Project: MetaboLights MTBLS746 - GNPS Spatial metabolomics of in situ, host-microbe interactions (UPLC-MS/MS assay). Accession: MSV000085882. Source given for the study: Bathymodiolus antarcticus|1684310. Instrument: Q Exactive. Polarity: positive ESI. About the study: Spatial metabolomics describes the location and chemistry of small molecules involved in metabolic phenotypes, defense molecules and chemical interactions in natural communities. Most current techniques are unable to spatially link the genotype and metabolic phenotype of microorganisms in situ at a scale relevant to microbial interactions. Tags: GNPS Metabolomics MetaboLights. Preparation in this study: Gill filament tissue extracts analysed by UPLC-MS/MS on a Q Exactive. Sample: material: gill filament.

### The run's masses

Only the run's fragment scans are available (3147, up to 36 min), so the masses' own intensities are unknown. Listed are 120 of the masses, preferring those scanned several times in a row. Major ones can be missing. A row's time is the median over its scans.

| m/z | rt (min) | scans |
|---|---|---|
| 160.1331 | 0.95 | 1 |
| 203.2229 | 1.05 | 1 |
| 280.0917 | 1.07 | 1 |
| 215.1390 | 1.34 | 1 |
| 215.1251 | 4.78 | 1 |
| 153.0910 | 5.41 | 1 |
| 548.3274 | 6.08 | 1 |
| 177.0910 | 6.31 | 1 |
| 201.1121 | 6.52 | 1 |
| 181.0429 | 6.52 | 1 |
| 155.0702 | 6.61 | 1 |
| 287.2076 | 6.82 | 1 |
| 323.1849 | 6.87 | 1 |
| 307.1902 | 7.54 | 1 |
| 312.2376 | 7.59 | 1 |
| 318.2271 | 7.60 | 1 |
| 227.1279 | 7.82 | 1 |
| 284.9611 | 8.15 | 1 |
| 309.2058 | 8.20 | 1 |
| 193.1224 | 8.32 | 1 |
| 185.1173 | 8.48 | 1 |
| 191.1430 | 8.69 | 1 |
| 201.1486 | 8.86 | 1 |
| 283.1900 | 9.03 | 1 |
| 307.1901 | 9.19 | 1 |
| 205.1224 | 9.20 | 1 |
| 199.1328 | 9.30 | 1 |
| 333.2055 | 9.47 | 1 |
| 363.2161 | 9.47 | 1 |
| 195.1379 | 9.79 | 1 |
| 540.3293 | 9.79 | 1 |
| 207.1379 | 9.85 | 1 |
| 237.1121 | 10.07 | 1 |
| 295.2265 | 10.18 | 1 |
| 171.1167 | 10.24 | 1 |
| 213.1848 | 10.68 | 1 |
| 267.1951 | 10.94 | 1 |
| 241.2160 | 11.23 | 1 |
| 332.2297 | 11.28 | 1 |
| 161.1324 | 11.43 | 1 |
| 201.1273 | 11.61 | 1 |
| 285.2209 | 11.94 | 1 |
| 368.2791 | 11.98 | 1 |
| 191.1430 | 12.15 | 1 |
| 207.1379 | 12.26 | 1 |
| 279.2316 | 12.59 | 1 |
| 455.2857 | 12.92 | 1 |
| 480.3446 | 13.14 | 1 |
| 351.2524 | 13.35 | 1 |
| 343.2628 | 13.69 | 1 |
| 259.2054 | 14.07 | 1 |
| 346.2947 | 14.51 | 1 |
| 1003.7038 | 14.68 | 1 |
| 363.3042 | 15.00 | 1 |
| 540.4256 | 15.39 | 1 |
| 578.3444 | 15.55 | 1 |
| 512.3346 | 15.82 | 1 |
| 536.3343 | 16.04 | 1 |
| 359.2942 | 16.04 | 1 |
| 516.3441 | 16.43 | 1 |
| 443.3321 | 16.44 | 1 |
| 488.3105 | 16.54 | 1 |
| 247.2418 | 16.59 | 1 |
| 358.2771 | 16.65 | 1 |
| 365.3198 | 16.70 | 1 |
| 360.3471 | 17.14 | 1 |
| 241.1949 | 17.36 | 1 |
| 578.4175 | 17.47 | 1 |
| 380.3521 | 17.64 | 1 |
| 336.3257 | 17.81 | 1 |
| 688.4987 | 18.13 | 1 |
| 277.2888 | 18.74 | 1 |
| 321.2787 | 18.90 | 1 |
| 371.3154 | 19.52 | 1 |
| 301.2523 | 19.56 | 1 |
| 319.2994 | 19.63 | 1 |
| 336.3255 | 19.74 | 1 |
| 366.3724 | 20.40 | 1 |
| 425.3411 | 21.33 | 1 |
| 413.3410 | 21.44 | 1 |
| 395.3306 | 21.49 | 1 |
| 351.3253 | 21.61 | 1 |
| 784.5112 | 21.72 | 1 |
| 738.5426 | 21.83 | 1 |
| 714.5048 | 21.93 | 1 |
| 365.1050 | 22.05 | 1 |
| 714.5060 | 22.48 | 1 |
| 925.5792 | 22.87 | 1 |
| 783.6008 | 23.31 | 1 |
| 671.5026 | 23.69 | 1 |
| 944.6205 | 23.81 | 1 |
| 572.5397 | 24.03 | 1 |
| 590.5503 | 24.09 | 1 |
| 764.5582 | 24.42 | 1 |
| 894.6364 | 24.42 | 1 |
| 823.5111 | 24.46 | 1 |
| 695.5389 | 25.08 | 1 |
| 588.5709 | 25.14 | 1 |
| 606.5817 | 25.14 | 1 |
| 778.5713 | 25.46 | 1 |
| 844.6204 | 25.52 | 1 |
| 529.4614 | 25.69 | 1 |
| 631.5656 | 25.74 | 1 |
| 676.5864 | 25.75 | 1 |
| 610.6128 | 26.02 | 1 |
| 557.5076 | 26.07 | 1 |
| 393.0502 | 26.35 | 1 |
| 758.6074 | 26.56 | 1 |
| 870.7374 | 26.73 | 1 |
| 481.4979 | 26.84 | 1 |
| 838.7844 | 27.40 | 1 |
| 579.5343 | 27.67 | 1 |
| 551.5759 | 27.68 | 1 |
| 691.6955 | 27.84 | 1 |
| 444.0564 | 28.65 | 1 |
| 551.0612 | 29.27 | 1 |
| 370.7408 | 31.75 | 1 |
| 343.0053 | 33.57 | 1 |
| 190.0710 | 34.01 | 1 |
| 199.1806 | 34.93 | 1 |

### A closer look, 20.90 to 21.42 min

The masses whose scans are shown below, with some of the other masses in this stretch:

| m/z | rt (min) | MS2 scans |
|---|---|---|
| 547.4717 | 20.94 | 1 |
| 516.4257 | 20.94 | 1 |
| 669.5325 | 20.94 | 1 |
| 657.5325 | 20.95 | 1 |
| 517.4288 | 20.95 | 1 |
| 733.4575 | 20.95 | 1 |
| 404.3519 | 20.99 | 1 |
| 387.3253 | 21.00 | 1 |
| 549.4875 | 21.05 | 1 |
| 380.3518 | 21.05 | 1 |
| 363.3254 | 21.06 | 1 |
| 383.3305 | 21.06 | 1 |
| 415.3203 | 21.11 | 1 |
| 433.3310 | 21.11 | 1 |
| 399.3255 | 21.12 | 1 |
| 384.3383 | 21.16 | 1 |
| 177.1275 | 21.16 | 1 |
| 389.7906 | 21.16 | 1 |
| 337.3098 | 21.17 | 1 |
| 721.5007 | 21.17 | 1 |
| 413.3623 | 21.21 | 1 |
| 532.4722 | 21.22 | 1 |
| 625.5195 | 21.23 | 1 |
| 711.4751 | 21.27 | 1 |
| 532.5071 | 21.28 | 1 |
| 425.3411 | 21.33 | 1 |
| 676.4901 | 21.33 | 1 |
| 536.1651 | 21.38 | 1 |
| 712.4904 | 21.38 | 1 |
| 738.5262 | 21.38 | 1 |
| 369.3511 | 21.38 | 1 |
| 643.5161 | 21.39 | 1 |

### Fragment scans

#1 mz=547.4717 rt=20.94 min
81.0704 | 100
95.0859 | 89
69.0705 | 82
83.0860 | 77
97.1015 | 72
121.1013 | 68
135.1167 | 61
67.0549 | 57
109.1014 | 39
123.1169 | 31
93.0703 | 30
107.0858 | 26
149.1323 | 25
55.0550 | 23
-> Composition C35H63O4+; not identified further. Confidence 0.99.

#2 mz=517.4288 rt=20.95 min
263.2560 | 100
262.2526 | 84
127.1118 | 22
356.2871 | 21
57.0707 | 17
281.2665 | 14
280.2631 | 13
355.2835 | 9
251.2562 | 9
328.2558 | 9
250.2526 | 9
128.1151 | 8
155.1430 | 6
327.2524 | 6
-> Best ion formula, uncertain: C29H58NO6+. What was isolated is the M+1 isotope of that ion.

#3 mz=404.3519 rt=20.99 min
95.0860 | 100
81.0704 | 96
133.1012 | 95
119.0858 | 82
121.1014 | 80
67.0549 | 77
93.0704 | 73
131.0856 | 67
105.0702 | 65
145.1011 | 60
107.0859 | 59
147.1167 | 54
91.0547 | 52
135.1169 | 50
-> Best ion formula, uncertain: C26H46NO2+. Confidence 0.82.

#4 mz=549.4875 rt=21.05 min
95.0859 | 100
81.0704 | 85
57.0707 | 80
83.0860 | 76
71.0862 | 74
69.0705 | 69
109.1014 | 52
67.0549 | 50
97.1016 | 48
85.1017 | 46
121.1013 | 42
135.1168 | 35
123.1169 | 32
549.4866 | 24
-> Likely formula C35H66O5 ([M+H-H2O]+, ion C35H65O4+). Confidence 0.97.

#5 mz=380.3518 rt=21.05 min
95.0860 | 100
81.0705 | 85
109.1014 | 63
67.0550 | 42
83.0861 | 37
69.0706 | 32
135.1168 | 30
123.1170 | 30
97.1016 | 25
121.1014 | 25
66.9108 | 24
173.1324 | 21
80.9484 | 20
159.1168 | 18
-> Fragments with one fitting formula: 109.1014 C8H13+, 95.0860 C7H11+, 83.0861 C6H11+, 81.0705 C6H9+, 69.0706 C5H9+. Formula candidates: C24H46NO2+ 0.83. The first would be C24H45NO2 as [M+H]+.

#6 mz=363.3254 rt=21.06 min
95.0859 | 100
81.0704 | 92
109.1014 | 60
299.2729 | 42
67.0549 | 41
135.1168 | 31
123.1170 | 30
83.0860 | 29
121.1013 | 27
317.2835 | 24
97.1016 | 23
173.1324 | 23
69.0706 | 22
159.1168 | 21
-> Neutral losses: C2H6O to 317.2835. A weak lead: FA 24:2;O, C24H44O3, [M+H-H2O]+. Confidence 0.83.

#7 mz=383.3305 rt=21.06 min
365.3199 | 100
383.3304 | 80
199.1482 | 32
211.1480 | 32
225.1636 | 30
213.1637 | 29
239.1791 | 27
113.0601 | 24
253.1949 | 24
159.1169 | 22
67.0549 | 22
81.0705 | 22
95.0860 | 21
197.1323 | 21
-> Composition C27H43O+; not identified further. Confidence 1.00.
Ranked candidates: 0.08 7alpha,12alpha-dihydroxy-5beta-cholestan-3-one, CC(C)CCCC(C)C1CCC2C3C(O)CC4CC(=O)CCC4(C)C3CC(O)C12C as [M+H-2H2O]+; 0.03 CC(C)CCCC(C)C1CC=C2C3=C(CCC21C)C1(C)CCC(O)CC1=CC3 as [M+H]+; 0.89 not listed

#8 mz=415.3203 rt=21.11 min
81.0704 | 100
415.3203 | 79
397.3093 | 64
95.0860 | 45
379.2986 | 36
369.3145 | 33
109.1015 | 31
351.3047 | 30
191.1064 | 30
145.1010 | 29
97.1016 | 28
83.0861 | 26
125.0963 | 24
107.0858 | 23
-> Composition C27H43O3+; not identified further. Confidence 1.00.

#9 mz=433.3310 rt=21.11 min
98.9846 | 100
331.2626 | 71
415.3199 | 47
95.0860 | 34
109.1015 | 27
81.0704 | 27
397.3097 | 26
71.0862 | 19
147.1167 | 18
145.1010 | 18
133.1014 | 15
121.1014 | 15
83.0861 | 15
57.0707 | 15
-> Composition C27H45O4+; not identified further. Confidence 0.97.

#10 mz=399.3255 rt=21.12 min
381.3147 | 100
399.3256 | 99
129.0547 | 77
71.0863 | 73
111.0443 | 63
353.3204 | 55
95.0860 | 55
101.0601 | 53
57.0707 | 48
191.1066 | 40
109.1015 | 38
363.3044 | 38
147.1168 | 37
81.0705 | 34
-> Neutral losses: CH2O2 to 353.3204. Fragments with one fitting formula: 129.0547 C6H9O3+, 111.0443 C6H7O2+, 109.1015 C8H13+, 101.0601 C5H9O2+, 95.0860 C7H11+.

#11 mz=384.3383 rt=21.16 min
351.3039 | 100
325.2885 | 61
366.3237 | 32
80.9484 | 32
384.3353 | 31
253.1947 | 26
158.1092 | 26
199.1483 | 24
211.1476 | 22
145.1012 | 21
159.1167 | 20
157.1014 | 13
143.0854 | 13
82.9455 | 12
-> Fragments with one fitting formula: 157.1014 C12H13+, 145.1012 C11H13+, 143.0854 C11H11+.

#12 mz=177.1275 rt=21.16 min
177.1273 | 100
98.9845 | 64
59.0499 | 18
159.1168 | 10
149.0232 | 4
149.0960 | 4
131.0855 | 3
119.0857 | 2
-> Neutral losses: H2O to 159.1168. Composition C12H17O+; not identified further.

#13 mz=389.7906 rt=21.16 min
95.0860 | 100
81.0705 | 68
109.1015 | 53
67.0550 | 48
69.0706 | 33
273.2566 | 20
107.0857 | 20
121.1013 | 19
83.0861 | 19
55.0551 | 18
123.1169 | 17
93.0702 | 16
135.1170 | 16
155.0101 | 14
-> Fragments with one fitting formula: 109.1015 C8H13+, 107.0857 C8H11+, 95.0860 C7H11+, 83.0861 C6H11+, 81.0705 C6H9+.

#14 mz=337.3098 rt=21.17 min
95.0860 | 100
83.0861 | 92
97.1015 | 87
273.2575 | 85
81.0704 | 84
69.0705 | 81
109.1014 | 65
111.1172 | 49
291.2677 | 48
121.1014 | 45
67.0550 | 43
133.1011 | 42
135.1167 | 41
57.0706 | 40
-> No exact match. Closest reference: FA 18:2 ethyl ester ([M+H]+ 309.2788), shifted by +28.0313 (+C2H4). So [M+H]+ of C22H40O2. Reads as C2H4 more (chain two carbons longer, or two methyls). The formula is firmer than the structure.

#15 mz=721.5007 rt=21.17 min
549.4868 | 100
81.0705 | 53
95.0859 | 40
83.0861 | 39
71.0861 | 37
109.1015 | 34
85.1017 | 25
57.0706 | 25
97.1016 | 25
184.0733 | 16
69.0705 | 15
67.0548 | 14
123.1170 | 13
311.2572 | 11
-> Composition C38H74O10P+; not identified further. Confidence 0.97.

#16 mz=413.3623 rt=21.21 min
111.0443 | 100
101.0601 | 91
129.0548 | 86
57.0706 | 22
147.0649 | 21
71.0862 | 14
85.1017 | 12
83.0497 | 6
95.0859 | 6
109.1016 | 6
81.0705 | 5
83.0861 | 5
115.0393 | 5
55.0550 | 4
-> Likely formula C25H48O4 ([M+H]+, ion C25H49O4+). Confidence 0.97. Class: Fatty Acyls.

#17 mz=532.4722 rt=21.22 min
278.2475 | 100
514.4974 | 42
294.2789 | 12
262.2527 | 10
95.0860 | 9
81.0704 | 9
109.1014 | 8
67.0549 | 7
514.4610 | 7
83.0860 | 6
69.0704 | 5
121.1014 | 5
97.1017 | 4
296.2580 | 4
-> Best ion formula, uncertain: C34H62NO3+.

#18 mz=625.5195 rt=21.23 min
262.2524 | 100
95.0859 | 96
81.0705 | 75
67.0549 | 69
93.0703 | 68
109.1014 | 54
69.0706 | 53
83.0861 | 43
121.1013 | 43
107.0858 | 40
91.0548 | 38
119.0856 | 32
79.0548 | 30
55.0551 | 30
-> Composition C41H69O4+; not identified further. Confidence 0.99.

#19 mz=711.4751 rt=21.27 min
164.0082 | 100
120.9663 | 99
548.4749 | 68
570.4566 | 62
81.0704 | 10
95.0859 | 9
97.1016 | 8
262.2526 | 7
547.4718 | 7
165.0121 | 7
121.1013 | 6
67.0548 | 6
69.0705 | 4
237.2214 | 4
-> Neutral losses: C2H8NO4P to 570.4566. Fragments with one fitting formula: 97.1016 C7H13+, 95.0859 C7H11+, 81.0704 C6H9+, 67.0548 C5H7+.

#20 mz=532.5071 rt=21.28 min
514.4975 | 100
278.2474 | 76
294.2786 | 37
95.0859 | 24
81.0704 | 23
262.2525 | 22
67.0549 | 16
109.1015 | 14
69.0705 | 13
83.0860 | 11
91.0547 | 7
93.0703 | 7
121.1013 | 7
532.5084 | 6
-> Neutral losses: H2O to 514.4975. Composition C35H66NO2+; not identified further.

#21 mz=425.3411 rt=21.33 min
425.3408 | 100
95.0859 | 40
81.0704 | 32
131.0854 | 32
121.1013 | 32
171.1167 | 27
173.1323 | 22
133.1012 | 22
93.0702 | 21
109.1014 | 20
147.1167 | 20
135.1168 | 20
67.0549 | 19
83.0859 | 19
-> Composition C29H45O2+; not identified further. Confidence 0.90.

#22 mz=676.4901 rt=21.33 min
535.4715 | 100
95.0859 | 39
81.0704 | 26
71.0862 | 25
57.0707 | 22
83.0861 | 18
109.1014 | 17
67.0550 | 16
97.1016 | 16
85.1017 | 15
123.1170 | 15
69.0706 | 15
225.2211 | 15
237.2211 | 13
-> Level 3: PE 31:1 | C36H70NO8P | [M+H]+. Sum composition; the individual chains are not resolved.

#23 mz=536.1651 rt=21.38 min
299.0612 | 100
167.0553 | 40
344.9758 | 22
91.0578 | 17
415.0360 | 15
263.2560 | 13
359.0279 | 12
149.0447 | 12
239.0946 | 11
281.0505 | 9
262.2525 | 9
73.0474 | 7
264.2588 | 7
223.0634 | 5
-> Likely siloxane background ion. Confidence 0.95.

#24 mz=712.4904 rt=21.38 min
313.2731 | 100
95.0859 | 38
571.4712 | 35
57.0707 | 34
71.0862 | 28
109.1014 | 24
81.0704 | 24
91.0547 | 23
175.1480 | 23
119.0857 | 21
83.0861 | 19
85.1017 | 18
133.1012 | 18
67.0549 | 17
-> Level 3: PE 34:4 | C39H70NO8P | [M+H]+. Only the total of carbons and double bonds is known.

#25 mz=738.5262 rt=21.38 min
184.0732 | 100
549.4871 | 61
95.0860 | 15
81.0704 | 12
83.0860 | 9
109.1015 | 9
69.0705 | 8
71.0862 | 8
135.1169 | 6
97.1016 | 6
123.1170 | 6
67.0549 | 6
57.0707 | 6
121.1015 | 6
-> Best ion formula, uncertain: C38H77NO10P+. Confidence 0.56.

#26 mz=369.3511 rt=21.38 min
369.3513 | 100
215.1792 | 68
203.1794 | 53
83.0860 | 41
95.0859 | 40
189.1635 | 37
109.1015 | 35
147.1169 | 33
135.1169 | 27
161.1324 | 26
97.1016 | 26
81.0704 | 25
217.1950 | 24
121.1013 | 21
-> Composition C27H45+; not identified further. Confidence 1.00.
Ranked candidates: 0.12 Cholesterol, CC(C)CCCC(C)C1CCC2C3CC=C4CC(O)CCC4(C)C3CCC12C as [M+H-H2O]+; 0.09 CCCCCCC(C)C1CCC2C3CC=C4CC(O)CCC4(C)C3CCC12C as [M+H-H2O]+; 0.09 5beta-cholestane-3alpha,7alpha-diol, CC(C)CCCC(C)C1CCC2C3C(O)CC4CC(O)CCC4(C)C3CCC12C as [M+H-2H2O]+; 0.05 5-beta-cholestan-3-beta,6-beta-diol, CC(C)CCCC(C)C1CCC2C3CC(O)C4CC(O)CCC4(C)C3CCC12C as [M+H-2H2O]+; 0.05 CC(CCC(C)(C)C)C1CCC2C3CC=C4CC(O)CCC4(C)C3CCC12C as [M+H-H2O]+; 0.60 not listed

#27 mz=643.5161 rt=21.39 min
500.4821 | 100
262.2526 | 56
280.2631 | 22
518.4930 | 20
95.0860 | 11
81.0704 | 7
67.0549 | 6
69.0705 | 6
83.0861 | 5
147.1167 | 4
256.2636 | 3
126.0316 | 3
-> Likely formula C36H71N2O5P ([M+H]+, ion C36H72N2O5P+).

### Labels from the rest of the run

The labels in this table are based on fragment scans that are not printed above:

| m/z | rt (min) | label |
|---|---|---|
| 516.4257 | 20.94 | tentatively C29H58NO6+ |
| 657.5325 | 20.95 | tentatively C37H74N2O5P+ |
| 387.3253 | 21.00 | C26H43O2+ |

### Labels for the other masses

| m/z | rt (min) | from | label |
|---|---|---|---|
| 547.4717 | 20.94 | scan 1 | C35H63O4+ |
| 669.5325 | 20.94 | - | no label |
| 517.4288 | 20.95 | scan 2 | perhaps an isotope peak of C29H58NO6+ |
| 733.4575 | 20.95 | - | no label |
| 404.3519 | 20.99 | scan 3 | tentatively C26H46NO2+ |
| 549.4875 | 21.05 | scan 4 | probably C35H66O5 [M+H-H2O]+ |
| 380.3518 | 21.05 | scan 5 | no label |
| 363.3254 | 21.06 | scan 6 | tentatively FA 24:2;O, C24H44O3 [M+H-H2O]+ |
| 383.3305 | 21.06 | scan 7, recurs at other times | C27H43O+ (perhaps background, or a peak's tail) |
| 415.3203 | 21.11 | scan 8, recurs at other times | C27H43O3+ (perhaps background, or a peak's tail) |
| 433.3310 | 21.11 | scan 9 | C27H45O4+ |
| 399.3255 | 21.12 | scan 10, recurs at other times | no label (perhaps background, or a peak's tail) |
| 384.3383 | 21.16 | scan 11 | no label |
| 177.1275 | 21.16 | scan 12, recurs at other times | probably C12H17O+ (perhaps background, or a peak's tail) |
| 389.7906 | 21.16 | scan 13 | no label |
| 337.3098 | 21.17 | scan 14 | probably C22H40O2 [M+H]+ |
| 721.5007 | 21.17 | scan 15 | C38H74O10P+ |
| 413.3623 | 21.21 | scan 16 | probably C25H48O4 [M+H]+ |
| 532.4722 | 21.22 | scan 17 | tentatively C34H62NO3+ |
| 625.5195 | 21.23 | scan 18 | C41H69O4+ |
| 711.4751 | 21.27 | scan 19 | no label |
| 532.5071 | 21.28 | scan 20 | probably C35H66NO2+ |
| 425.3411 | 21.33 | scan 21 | C29H45O2+ |
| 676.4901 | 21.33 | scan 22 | PE 31:1, C36H70NO8P [M+H]+ |
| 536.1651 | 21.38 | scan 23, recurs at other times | probably a siloxane background ion (perhaps background, or a peak's tail) |
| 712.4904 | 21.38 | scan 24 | PE 34:4, C39H70NO8P [M+H]+ |
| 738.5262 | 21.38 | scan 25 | tentatively C38H77NO10P+ |
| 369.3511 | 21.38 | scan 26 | C27H45+ |
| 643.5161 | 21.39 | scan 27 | probably C36H71N2O5P [M+H]+ |